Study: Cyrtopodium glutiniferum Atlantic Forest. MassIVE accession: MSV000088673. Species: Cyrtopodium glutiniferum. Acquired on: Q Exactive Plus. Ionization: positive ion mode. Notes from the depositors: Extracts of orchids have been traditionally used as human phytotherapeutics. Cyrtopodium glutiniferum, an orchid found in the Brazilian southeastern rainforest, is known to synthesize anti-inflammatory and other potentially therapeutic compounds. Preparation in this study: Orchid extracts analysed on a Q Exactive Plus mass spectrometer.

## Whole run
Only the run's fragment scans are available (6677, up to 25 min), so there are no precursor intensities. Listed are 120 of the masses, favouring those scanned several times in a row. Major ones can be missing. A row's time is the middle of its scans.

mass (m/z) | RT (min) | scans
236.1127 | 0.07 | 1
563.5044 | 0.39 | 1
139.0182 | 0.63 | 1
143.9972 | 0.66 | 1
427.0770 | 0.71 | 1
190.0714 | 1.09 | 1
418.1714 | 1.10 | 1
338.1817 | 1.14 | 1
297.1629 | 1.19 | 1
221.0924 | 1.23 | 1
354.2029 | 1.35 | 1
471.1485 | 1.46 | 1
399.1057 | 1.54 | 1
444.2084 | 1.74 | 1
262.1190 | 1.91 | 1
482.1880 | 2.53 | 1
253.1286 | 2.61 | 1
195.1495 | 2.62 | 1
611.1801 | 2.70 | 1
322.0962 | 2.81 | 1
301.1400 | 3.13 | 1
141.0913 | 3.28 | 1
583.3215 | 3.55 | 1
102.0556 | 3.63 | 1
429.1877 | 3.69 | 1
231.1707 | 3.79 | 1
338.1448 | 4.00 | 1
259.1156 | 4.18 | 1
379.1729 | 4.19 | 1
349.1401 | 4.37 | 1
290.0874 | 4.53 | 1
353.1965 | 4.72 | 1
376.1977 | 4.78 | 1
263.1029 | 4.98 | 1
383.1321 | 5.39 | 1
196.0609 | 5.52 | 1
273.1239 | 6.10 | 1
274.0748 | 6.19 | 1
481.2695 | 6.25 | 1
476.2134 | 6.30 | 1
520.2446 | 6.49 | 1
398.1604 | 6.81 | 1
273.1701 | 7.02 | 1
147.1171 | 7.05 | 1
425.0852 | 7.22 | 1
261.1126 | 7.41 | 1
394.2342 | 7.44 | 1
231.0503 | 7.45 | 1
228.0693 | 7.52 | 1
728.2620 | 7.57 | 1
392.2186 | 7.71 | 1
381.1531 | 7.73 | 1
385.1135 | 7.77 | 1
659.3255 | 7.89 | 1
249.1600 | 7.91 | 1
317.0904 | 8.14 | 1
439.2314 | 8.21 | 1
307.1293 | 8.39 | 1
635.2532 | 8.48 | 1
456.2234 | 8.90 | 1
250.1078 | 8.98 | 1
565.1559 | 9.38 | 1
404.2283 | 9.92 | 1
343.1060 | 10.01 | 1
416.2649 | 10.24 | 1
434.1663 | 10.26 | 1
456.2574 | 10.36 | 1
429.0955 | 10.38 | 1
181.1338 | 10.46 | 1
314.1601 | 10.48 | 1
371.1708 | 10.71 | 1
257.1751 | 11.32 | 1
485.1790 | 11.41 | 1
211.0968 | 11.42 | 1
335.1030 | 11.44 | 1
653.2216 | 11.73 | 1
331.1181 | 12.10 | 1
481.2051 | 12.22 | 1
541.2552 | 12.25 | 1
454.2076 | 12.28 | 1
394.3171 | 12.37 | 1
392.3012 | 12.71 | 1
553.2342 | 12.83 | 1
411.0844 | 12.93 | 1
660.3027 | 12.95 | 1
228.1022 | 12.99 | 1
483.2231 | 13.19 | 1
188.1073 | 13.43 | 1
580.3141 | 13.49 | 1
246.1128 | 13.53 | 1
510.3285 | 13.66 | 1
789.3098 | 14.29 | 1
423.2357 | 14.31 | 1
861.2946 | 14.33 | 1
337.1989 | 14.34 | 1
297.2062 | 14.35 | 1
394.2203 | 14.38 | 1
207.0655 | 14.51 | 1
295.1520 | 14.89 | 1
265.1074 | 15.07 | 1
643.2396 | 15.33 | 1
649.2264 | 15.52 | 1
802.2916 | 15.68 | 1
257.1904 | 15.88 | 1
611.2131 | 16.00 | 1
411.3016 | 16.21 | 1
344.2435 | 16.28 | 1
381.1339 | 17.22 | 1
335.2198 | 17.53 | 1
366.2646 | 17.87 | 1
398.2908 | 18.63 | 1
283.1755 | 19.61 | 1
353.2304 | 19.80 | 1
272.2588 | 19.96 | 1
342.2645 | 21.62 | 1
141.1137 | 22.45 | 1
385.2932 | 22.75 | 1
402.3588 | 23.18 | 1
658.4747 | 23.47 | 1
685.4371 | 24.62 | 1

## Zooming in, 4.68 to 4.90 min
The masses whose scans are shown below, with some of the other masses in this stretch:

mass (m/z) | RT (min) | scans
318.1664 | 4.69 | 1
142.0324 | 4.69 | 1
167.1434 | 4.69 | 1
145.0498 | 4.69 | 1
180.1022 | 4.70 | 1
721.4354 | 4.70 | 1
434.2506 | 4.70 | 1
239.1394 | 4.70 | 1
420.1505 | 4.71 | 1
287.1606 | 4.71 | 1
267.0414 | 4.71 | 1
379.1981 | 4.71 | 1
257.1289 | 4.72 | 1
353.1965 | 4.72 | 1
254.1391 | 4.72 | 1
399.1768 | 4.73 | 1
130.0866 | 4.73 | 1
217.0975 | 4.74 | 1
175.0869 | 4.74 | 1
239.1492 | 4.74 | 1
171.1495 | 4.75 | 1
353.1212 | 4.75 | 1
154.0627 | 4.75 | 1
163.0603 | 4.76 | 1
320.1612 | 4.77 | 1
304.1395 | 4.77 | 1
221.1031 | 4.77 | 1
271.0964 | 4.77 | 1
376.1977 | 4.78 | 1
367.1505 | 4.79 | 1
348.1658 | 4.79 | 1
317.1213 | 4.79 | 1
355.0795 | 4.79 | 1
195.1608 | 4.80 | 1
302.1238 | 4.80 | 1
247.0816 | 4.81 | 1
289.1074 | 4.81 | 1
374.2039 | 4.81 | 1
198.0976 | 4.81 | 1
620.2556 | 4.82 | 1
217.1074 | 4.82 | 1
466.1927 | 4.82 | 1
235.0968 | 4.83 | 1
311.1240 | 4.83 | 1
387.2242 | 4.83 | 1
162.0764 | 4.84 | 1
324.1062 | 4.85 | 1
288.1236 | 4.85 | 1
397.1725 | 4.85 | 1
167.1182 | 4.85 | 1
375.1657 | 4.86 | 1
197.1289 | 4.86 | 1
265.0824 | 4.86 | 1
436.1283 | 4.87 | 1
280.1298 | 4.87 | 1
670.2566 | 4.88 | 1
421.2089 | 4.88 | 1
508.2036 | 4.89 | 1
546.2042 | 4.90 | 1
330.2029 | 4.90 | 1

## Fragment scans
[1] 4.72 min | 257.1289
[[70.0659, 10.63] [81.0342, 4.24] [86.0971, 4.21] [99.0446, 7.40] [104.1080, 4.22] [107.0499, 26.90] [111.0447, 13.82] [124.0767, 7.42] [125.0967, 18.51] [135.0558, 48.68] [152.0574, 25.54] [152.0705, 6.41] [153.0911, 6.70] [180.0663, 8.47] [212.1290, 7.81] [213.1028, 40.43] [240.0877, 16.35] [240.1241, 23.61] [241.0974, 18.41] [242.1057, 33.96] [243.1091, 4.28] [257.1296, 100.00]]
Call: Tentative composition C15H17N2O2+.
Assigned peaks:
  257.1296 C15H17N2O2+ (precursor)
  242.1057 C14H14N2O2+•
  213.1028 C13H13N2O+ loss of C2H4O
  153.0911 C9H13O2+
  152.0705 C8H10NO2+
  135.0558 C7H7N2O+
  125.0967 C8H13O+
  124.0767 C7H10NO+
  111.0447 C6H7O2+
  107.0499 C7H7O+
  99.0446 C5H7O2+
  86.0971 C5H12N+
  81.0342 C5H5O+
  70.0659 C4H8N+

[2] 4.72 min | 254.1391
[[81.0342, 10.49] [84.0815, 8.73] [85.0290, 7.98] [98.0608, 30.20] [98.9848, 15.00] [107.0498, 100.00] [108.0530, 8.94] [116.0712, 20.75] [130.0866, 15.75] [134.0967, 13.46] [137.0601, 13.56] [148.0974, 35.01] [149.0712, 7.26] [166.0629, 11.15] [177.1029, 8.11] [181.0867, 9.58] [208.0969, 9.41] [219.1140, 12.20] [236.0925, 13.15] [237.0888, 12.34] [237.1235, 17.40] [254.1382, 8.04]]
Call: Likely formula C13H19NO4 ([M+H]+, ion C13H20NO4+).
Assigned peaks:
  254.1382 C13H20NO4+ (precursor)
  181.0867 C10H13O3+ loss of C3H7NO
  166.0629 C9H10O3+•
  148.0974 C6H14NO3+
  137.0601 C8H9O2+
  134.0967 C9H12N+
  130.0866 C6H12NO2+
  116.0712 C5H10NO2+
  107.0498 C7H7O+
  98.0608 C5H8NO+
  85.0290 C4H5O2+
  84.0815 C5H10N+
  81.0342 C5H5O+

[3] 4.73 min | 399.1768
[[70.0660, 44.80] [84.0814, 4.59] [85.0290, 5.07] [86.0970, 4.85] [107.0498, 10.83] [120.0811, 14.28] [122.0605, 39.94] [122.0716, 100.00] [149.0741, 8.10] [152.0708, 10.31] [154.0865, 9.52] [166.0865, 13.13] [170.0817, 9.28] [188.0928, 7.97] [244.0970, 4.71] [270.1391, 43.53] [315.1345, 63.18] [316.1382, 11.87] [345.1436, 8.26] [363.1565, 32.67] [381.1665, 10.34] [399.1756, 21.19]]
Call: Tentative composition C19H23N6O4+.
Assigned peaks:
  399.1756 C19H23N6O4+ (precursor)
  315.1345 C15H17N5O3+•
  188.0928 C8H14NO4+
  170.0817 C8H12NO3+
  166.0865 C9H12NO2+
  154.0865 C8H12NO2+
  152.0708 C8H10NO2+
  122.0716 C6H8N3+
  122.0605 C7H8NO+
  120.0811 C8H10N+
  107.0498 C7H7O+
  86.0970 C5H12N+
  85.0290 C4H5O2+
  84.0814 C5H10N+
  70.0660 C4H8N+

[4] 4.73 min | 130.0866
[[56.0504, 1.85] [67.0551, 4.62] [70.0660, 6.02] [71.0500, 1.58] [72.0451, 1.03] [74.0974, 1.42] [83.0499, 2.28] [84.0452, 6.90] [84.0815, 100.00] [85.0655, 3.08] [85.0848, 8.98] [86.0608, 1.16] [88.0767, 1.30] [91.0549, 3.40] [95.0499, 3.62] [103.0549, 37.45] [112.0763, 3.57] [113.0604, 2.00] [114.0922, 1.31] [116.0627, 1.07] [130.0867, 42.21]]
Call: Likely formula C6H11NO2 ([M+H]+, ion C6H12NO2+).
Assigned peaks:
  130.0867 C6H12NO2+ (precursor)
  84.0815 C5H10N+ loss of CH2O2
  84.0452 C4H6NO+ loss of C2H6O
  70.0660 C4H8N+ loss of C2H4O2
  67.0551 C5H7+ loss of CH5NO2

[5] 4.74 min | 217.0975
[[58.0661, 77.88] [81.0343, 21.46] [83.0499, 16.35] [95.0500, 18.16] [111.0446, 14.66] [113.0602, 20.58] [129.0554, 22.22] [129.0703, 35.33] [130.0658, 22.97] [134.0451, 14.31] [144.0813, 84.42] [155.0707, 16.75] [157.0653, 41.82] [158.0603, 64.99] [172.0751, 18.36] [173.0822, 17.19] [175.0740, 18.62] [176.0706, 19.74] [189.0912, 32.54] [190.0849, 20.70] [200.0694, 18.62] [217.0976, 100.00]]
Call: Likely formula C12H12N2O2 ([M+H]+, ion C12H13N2O2+).
Assigned peaks:
  217.0976 C12H13N2O2+ (precursor)
  176.0706 C10H10NO2+ loss of C2H3N
  158.0603 C10H8NO+ loss of C2H5NO
  157.0653 C11H9O+ loss of CH4N2O
  144.0813 C10H10N+ loss of C2H3NO2
  130.0658 C9H8N+ loss of C3H5NO2
  129.0703 C10H9+ loss of C2H4N2O2
  113.0602 C6H9O2+
  111.0446 C6H7O2+
  95.0500 C6H7O+
  83.0499 C5H7O+
  81.0343 C5H5O+
  58.0661 C3H8N+

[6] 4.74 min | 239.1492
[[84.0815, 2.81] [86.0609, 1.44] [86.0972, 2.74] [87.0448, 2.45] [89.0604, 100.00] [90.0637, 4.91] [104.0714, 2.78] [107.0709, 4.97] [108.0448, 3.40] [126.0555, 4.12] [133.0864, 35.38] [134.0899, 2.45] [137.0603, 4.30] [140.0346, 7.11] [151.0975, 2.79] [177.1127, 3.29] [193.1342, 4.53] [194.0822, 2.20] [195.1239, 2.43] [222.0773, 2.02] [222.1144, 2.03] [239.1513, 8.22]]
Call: [M+H]+ of C10H22O6; probably pentaethylene glycol, OCCOCCOCCOCCOCCO or a near isomer. Class: Organooxygen compounds.
Ranked candidates for C10H22O6 [M+H]+:
  pentaethylene glycol, OCCOCCOCCOCCOCCO (0.41)
  not listed (0.59)
Assigned peaks:
  239.1513 C10H23O6+ (precursor)
  137.0603 C8H9O2+
  133.0864 C6H13O3+
  107.0709 C4H11O3+
  89.0604 C4H9O2+

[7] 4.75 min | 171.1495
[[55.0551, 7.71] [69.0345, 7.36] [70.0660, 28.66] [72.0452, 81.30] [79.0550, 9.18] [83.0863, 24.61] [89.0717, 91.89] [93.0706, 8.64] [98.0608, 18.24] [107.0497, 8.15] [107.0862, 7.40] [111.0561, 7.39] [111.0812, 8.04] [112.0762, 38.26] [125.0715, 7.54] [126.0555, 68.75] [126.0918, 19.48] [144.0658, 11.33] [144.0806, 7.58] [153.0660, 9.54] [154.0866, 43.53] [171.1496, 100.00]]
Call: Likely formula C9H18N2O ([M+H]+, ion C9H19N2O+).
Ranked candidates for C9H18N2O [M+H]+:
  3-Cyclohexyl-1,1-dimethylurea, CN(C)C(=O)NC1CCCCC1 (0.19)
  not listed (0.81)
Assigned peaks:
  171.1496 C9H19N2O+ (precursor)
  126.0918 C7H12NO+ loss of C2H7N
  112.0762 C6H10NO+ loss of C3H9N
  111.0812 C7H11O+ loss of C2H8N2
  107.0862 C8H11+
  98.0608 C5H8NO+ loss of C4H11N
  93.0706 C7H9+
  89.0717 C3H9N2O+ loss of C6H10
  83.0863 C6H11+ loss of C3H8N2O
  79.0550 C6H7+
  72.0452 C3H6NO+ loss of C6H13N
  70.0660 C4H8N+
  69.0345 C4H5O+
  55.0551 C4H7+

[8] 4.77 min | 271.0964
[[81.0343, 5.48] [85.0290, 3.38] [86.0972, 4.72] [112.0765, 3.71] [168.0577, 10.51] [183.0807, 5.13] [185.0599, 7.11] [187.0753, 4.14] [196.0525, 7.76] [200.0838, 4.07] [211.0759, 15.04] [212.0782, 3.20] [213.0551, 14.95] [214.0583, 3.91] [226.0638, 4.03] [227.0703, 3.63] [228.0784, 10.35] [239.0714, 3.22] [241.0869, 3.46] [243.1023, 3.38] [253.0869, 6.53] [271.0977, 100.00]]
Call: Mass differences fit H2O to 253.0869, CO to 243.1023, CH2O to 241.0869, C2H4O2 to 211.0759. Fragments with one fitting formula: 112.0765 C6H10NO+, 86.0972 C5H12N+, 85.0290 C4H5O2+, 81.0343 C5H5O+. Tentative formulas, best first: C8H19N2O6S+, score 0.11.

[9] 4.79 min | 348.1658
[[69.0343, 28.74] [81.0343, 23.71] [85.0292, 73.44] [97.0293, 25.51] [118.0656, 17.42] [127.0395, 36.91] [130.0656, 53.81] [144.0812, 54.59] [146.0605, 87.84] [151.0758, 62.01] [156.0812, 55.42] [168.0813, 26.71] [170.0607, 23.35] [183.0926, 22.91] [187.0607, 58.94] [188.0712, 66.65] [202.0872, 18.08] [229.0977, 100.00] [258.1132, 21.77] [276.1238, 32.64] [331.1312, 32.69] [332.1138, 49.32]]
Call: Ion formula C15H26NO8+; adduct and structure open.
Assigned peaks:
  276.1238 C15H18NO4+
  258.1132 C15H16NO3+
  202.0872 C12H12NO2+
  188.0712 C11H10NO2+
  187.0607 C8H11O5+
  170.0607 C11H8NO+
  168.0813 C12H10N+
  156.0812 C11H10N+
  151.0758 C9H11O2+
  127.0395 C6H7O3+
  97.0293 C5H5O2+
  85.0292 C4H5O2+
  81.0343 C5H5O+
  69.0343 C4H5O+

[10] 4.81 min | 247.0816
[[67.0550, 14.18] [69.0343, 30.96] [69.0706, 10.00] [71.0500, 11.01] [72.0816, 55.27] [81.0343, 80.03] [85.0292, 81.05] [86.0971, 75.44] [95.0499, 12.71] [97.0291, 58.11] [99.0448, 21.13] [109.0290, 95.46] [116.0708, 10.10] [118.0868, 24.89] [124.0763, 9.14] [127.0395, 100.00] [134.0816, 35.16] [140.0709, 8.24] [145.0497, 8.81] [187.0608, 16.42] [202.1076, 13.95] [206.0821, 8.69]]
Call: Mass differences fit C2H4O2 to 187.0608, C6H10O5 to 85.0292, C6H8O6 to 71.0500. Fragments with one fitting formula: 140.0709 C7H10NO2+, 127.0395 C6H7O3+, 124.0763 C7H10NO+, 116.0708 C5H10NO2+, 109.0290 C6H5O2+, 99.0448 C5H7O2+, 97.0291 C5H5O2+, 95.0499 C6H7O+, 85.0292 C4H5O2+, 81.0343 C5H5O+, 72.0816 C4H10N+, 71.0500 C4H7O+, 69.0706 C5H9+, 69.0343 C4H5O+, 67.0550 C5H7+.

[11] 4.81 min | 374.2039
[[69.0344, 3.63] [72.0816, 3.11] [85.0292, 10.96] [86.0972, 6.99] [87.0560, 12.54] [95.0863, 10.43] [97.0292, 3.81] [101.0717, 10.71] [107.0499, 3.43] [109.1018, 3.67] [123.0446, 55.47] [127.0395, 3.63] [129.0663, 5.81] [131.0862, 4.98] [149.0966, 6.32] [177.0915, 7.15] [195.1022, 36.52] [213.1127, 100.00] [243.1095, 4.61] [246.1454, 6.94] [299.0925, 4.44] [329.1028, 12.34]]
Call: Fragments with one fitting formula: 149.0966 C10H13O+, 129.0663 C5H9N2O2+, 123.0446 C7H7O2+, 101.0717 C4H9N2O+, 95.0863 C7H11+, 87.0560 C3H7N2O+, 86.0972 C5H12N+, 85.0292 C4H5O2+.

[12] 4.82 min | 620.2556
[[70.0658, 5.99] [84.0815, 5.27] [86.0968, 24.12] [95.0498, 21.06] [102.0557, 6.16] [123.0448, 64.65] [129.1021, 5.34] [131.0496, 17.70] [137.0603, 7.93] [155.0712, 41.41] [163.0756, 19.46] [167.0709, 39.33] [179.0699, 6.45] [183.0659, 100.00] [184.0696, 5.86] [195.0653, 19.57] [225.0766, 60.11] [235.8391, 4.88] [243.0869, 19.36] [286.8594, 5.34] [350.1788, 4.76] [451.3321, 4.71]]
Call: Ion formula C27H42NO15+; adduct and structure open.
Assigned peaks:
  243.0869 C11H15O6+
  225.0766 C11H13O5+
  195.0653 C10H11O4+
  183.0659 C9H11O4+
  167.0709 C9H11O3+
  163.0756 C10H11O2+
  155.0712 C8H11O3+
  137.0603 C8H9O2+
  131.0496 C9H7O+
  123.0448 C7H7O2+
  95.0498 C6H7O+

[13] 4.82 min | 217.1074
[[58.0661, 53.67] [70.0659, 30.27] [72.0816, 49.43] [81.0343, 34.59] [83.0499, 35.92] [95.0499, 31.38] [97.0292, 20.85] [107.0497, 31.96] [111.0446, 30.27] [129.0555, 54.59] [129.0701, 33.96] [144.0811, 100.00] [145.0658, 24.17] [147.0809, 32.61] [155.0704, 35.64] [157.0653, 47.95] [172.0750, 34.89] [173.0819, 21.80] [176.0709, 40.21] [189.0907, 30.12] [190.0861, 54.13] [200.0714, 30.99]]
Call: Fragments with one fitting formula: 173.0819 C8H13O4+, 144.0811 C10H10N+, 129.0555 C6H9O3+, 111.0446 C6H7O2+, 97.0292 C5H5O2+, 95.0499 C6H7O+, 83.0499 C5H7O+, 81.0343 C5H5O+, 72.0816 C4H10N+, 70.0659 C4H8N+.

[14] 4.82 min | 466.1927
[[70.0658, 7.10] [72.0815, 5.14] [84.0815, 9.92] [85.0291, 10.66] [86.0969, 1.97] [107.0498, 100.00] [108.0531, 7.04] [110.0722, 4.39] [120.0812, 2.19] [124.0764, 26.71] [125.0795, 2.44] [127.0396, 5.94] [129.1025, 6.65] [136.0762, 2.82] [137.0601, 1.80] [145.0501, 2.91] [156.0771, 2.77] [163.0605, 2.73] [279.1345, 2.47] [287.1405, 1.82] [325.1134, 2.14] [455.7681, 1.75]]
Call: Ion formula C19H32NO12+; adduct and structure open. Class: Organooxygen compounds.
Assigned peaks:
  127.0396 C6H7O3+
  107.0498 C7H7O+
  85.0291 C4H5O2+

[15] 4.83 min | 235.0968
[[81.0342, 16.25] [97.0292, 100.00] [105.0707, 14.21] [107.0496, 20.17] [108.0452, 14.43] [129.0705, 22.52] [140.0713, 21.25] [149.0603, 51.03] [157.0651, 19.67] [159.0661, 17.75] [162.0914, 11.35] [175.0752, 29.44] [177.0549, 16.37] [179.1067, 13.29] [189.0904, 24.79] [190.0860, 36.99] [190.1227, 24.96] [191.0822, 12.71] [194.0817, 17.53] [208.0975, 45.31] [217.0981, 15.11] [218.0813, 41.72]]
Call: Mass differences fit C2H4O2 to 175.0752. Fragments with one fitting formula: 159.0661 C7H11O4+, 140.0713 C7H10NO2+, 129.0705 C10H9+, 107.0496 C7H7O+, 105.0707 C8H9+, 97.0292 C5H5O2+, 81.0342 C5H5O+.

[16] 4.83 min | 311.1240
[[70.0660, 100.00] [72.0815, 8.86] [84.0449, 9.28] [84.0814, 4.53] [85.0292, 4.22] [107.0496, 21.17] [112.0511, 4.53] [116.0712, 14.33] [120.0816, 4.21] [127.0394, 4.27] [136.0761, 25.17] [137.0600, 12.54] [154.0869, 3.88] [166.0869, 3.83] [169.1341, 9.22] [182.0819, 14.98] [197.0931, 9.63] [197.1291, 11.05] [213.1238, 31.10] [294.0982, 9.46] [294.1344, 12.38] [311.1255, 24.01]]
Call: Likely formula C14H18N2O6 ([M+H]+, ion C14H19N2O6+).
Assigned peaks:
  311.1255 C14H19N2O6+ (precursor)
  294.0982 C14H16NO6+ loss of NH3
  213.1238 C10H17N2O3+ loss of C4H2O3
  197.1291 C10H17N2O2+
  197.0931 C9H13N2O3+
  182.0819 C9H12NO3+
  137.0600 C8H9O2+
  136.0761 C8H10NO+
  127.0394 C6H7O3+
  120.0816 C8H10N+
  116.0712 C5H10NO2+
  107.0496 C7H7O+
  85.0292 C4H5O2+
  84.0814 C5H10N+
  84.0449 C4H6NO+
  72.0815 C4H10N+
  70.0660 C4H8N+

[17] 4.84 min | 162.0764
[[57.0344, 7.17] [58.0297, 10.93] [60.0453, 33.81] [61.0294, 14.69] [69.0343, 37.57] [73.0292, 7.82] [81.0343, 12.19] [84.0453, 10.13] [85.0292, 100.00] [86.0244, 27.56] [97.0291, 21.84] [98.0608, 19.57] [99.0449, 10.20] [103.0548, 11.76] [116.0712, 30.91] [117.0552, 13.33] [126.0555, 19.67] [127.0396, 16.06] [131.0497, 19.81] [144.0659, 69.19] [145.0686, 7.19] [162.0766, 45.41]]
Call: Ion formula C6H12NO4+; adduct and structure open.
Assigned peaks:
  162.0766 C6H12NO4+ (precursor)
  144.0659 C6H10NO3+ loss of H2O
  127.0396 C6H7O3+ loss of H2O + NH3
  126.0555 C6H8NO2+ loss of 2 H2O
  117.0552 C5H9O3+ loss of CH3NO
  116.0712 C5H10NO2+ loss of CH2O2
  99.0449 C5H7O2+ loss of CH5NO2
  98.0608 C5H8NO+ loss of CH2O2 + H2O
  97.0291 C5H5O2+
  86.0244 C3H4NO2+ loss of C3H8O2
  85.0292 C4H5O2+ loss of C2H7NO2
  84.0453 C4H6NO+ loss of C2H6O3
  81.0343 C5H5O+
  73.0292 C3H5O2+ loss of C3H7NO2
  69.0343 C4H5O+ loss of C2H7NO3
  61.0294 C2H5O2+
  60.0453 C2H6NO+
  58.0297 C2H4NO+
  57.0344 C3H5O+

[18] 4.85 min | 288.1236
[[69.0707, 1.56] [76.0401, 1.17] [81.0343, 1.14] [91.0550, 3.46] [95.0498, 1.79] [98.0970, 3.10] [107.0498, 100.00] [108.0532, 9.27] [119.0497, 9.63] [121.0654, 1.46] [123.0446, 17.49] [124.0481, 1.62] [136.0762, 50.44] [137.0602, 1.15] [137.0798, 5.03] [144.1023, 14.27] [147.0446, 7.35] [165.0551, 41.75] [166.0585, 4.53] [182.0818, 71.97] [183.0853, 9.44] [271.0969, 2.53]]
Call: Likely formula C16H17NO4 ([M+H]+, ion C16H18NO4+). Class: Carboxylic acids and derivatives.
Assigned peaks:
  182.0818 C9H12NO3+
  165.0551 C9H9O3+
  147.0446 C9H7O2+
  136.0762 C8H10NO+
  123.0446 C7H7O2+
  119.0497 C8H7O+
  107.0498 C7H7O+

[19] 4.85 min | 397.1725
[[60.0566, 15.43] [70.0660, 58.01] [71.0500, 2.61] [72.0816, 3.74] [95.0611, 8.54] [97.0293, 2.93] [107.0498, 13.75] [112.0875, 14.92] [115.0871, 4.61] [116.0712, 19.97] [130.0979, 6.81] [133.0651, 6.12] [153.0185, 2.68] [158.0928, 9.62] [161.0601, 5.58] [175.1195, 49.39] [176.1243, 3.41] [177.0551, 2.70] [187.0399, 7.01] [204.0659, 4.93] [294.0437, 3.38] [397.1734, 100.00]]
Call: Likely formula C17H24N4O7 ([M+H]+, ion C17H25N4O7+). Class: Carboxylic acids and derivatives.
Ranked candidates for C17H24N4O7 [M+H]+:
  N=C(N)NCCCC(NC(=O)C(O)(CC(=O)O)Cc1ccc(O)cc1)C(=O)O (in silico) (0.18)
  not listed (0.82)
Assigned peaks:
  397.1734 C17H25N4O7+ (precursor)
  204.0659 C11H10NO3+
  187.0399 C11H7O3+
  177.0551 C10H9O3+
  175.1195 C6H15N4O2+
  161.0601 C10H9O2+
  158.0928 C6H12N3O2+
  153.0185 C7H5O4+
  133.0651 C9H9O+
  130.0979 C5H12N3O+
  116.0712 C5H10NO2+
  115.0871 C5H11N2O+
  112.0875 C5H10N3+
  107.0498 C7H7O+
  97.0293 C5H5O2+
  95.0611 C5H7N2+
  72.0816 C4H10N+
  71.0500 C4H7O+
  70.0660 C4H8N+

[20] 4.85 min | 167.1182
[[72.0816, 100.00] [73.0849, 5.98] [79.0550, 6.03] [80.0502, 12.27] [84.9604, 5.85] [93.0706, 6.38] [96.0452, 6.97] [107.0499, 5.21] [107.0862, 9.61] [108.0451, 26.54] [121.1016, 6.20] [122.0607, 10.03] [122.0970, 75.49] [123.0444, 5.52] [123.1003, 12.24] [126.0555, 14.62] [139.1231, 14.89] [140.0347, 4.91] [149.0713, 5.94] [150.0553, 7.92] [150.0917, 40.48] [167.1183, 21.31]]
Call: Likely formula C9H14N2O ([M+H]+, ion C9H15N2O+).
Assigned peaks:
  167.1183 C9H15N2O+ (precursor)
  150.0917 C9H12NO+ loss of NH3
  139.1231 C8H15N2+ loss of CO
  122.0970 C8H12N+ loss of CH3NO
  122.0607 C7H8NO+ loss of C2H7N
  108.0451 C6H6NO+ loss of C3H9N
  107.0862 C8H11+ loss of CH4N2O
  107.0499 C7H7O+ loss of C2H8N2
  96.0452 C5H6NO+ loss of C4H9N
  93.0706 C7H9+ loss of C2H6N2O
  80.0502 C5H6N+ loss of C4H9NO
  79.0550 C6H7+ loss of C3H8N2O
  72.0816 C4H10N+ loss of C5H5NO

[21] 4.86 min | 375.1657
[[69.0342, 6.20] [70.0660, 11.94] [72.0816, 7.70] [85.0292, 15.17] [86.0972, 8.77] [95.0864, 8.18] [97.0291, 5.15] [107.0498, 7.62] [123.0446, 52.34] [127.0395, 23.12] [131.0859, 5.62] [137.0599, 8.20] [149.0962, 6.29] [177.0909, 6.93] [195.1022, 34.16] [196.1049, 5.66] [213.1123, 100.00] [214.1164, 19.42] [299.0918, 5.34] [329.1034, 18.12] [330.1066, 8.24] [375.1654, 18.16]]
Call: Mass differences fit C6H10O5 to 213.1123, C6H12O6 to 195.1022. Fragments with one fitting formula: 131.0859 C10H11+, 127.0395 C6H7O3+, 123.0446 C7H7O2+, 107.0498 C7H7O+, 97.0291 C5H5O2+, 95.0864 C7H11+, 86.0972 C5H12N+, 85.0292 C4H5O2+, 72.0816 C4H10N+, 70.0660 C4H8N+, 69.0342 C4H5O+.

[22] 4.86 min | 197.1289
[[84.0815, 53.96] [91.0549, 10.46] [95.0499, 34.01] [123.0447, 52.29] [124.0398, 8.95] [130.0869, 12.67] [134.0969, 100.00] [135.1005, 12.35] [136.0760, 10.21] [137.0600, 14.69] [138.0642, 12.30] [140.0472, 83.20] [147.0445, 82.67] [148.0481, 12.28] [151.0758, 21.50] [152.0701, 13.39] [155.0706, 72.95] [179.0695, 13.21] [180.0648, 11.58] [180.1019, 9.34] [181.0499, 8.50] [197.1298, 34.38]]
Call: Likely formula C10H16N2O2 ([M+H]+, ion C10H17N2O2+).

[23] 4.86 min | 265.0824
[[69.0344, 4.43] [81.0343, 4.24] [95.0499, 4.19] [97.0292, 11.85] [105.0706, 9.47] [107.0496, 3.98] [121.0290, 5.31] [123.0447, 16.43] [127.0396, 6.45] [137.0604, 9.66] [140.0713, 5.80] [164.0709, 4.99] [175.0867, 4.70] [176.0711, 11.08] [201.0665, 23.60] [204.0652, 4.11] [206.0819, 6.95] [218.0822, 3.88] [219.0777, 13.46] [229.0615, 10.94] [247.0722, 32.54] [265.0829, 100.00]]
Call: Ion formula C12H13N2O5+; adduct and structure open.
Assigned peaks:
  265.0829 C12H13N2O5+ (precursor)
  247.0722 C12H11N2O4+ loss of H2O
  229.0615 C12H9N2O3+ loss of 2 H2O
  219.0777 C11H11N2O3+ loss of CH2O2
  206.0819 C11H12NO3+ loss of CHNO2
  201.0665 C11H9N2O2+ loss of CH2O2 + H2O
  176.0711 C10H10NO2+ loss of C2H3NO3
  175.0867 C10H11N2O+ loss of C2H2O4
  164.0709 C9H10NO2+
  140.0713 C7H10NO2+
  137.0604 C8H9O2+
  127.0396 C6H7O3+
  123.0447 C7H7O2+
  121.0290 C7H5O2+
  107.0496 C7H7O+
  105.0706 C8H9+
  97.0292 C5H5O2+
  95.0499 C6H7O+
  81.0343 C5H5O+
  69.0344 C4H5O+

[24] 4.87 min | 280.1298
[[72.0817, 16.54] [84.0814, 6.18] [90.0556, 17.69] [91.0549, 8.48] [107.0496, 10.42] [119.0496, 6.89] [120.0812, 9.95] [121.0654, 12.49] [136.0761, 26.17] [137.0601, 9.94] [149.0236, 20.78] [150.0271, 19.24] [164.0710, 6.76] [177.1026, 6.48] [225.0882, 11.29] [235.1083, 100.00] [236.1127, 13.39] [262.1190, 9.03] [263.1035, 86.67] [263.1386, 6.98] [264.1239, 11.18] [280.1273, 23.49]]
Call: Ion formula C13H18N3O4+; adduct and structure open.
Assigned peaks:
  263.1035 C13H15N2O4+ loss of NH3
  235.1083 C12H15N2O3+ loss of CH3NO
  225.0882 C10H13N2O4+ loss of C3H5N
  177.1026 C10H13N2O+
  164.0710 C9H10NO2+
  149.0236 C8H5O3+
  137.0601 C8H9O2+
  136.0761 C8H10NO+
  121.0654 C8H9O+
  120.0812 C8H10N+
  119.0496 C8H7O+
  107.0496 C7H7O+
  91.0549 C7H7+
  90.0556 C3H8NO2+
  84.0814 C5H10N+
  72.0817 C4H10N+

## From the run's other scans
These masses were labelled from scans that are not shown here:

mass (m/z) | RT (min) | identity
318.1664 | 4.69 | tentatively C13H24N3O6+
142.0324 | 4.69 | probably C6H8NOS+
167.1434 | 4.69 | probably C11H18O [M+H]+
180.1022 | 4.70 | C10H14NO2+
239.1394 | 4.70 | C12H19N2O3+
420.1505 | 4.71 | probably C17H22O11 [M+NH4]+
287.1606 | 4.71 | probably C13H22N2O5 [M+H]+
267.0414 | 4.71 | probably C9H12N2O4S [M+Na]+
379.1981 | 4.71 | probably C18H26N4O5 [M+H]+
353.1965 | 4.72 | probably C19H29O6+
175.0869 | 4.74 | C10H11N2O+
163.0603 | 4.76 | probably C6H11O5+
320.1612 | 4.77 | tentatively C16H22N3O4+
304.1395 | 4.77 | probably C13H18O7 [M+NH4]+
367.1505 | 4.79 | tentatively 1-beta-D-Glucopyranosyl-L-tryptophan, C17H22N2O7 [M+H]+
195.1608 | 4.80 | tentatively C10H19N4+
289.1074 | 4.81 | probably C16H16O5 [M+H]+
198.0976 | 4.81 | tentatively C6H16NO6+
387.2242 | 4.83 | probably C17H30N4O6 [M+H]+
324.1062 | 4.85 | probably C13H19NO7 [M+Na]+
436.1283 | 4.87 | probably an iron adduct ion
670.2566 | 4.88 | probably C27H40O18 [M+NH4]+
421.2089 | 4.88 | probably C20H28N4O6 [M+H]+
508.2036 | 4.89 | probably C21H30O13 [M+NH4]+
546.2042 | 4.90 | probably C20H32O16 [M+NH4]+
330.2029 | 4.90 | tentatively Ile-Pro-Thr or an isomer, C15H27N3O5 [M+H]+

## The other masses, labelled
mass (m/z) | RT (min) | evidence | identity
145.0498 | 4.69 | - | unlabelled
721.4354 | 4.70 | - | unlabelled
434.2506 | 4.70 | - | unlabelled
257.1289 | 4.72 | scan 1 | tentatively C15H17N2O2+
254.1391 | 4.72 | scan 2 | probably C13H19NO4 [M+H]+
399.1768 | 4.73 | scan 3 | tentatively C19H23N6O4+
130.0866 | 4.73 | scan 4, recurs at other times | probably C6H11NO2 [M+H]+ (perhaps background, or a peak's tail)
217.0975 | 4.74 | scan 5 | probably C12H12N2O2 [M+H]+
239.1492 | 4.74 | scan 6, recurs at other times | likely pentaethylene glycol or an isomer, C10H22O6 [M+H]+, usually a lab contaminant (perhaps background, or a peak's tail)
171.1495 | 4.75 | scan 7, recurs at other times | probably C9H18N2O [M+H]+ (perhaps background, or a peak's tail)
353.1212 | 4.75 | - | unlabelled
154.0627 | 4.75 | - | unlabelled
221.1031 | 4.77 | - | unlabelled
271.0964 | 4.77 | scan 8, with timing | probably [M+H-NH3]+ of the molecule that gives 288.1236 (C16H17NO4)
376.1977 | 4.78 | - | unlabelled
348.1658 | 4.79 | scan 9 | C15H26NO8+
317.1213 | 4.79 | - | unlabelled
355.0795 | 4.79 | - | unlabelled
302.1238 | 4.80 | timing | probably [M+H]+ of the molecule that gives 324.1062 (C13H19NO7)
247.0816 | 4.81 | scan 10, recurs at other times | unlabelled (perhaps background, or a peak's tail)
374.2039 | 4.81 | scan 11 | unlabelled
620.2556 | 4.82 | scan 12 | C27H42NO15+
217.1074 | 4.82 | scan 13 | unlabelled
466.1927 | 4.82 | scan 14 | C19H32NO12+
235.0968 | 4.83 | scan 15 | unlabelled
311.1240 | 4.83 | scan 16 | probably C14H18N2O6 [M+H]+
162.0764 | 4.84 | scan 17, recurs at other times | C6H12NO4+ (perhaps background, or a peak's tail)
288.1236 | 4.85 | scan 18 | probably C16H17NO4 [M+H]+
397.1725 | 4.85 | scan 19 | probably C17H24N4O7 [M+H]+
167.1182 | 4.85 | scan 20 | probably C9H14N2O [M+H]+
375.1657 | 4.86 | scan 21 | unlabelled
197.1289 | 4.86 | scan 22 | probably C10H16N2O2 [M+H]+
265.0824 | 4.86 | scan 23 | C12H13N2O5+
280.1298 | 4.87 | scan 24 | C13H18N3O4+

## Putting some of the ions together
- At 4.85 min, 2 masses probably come from one molecule, C13H19NO7: 324.1062 [M+Na]+ and 302.1238 [M+H]+.
- At 4.85 min, 2 masses probably come from one molecule, C16H17NO4: 288.1236 [M+H]+ and 271.0964 [M+H-NH3]+.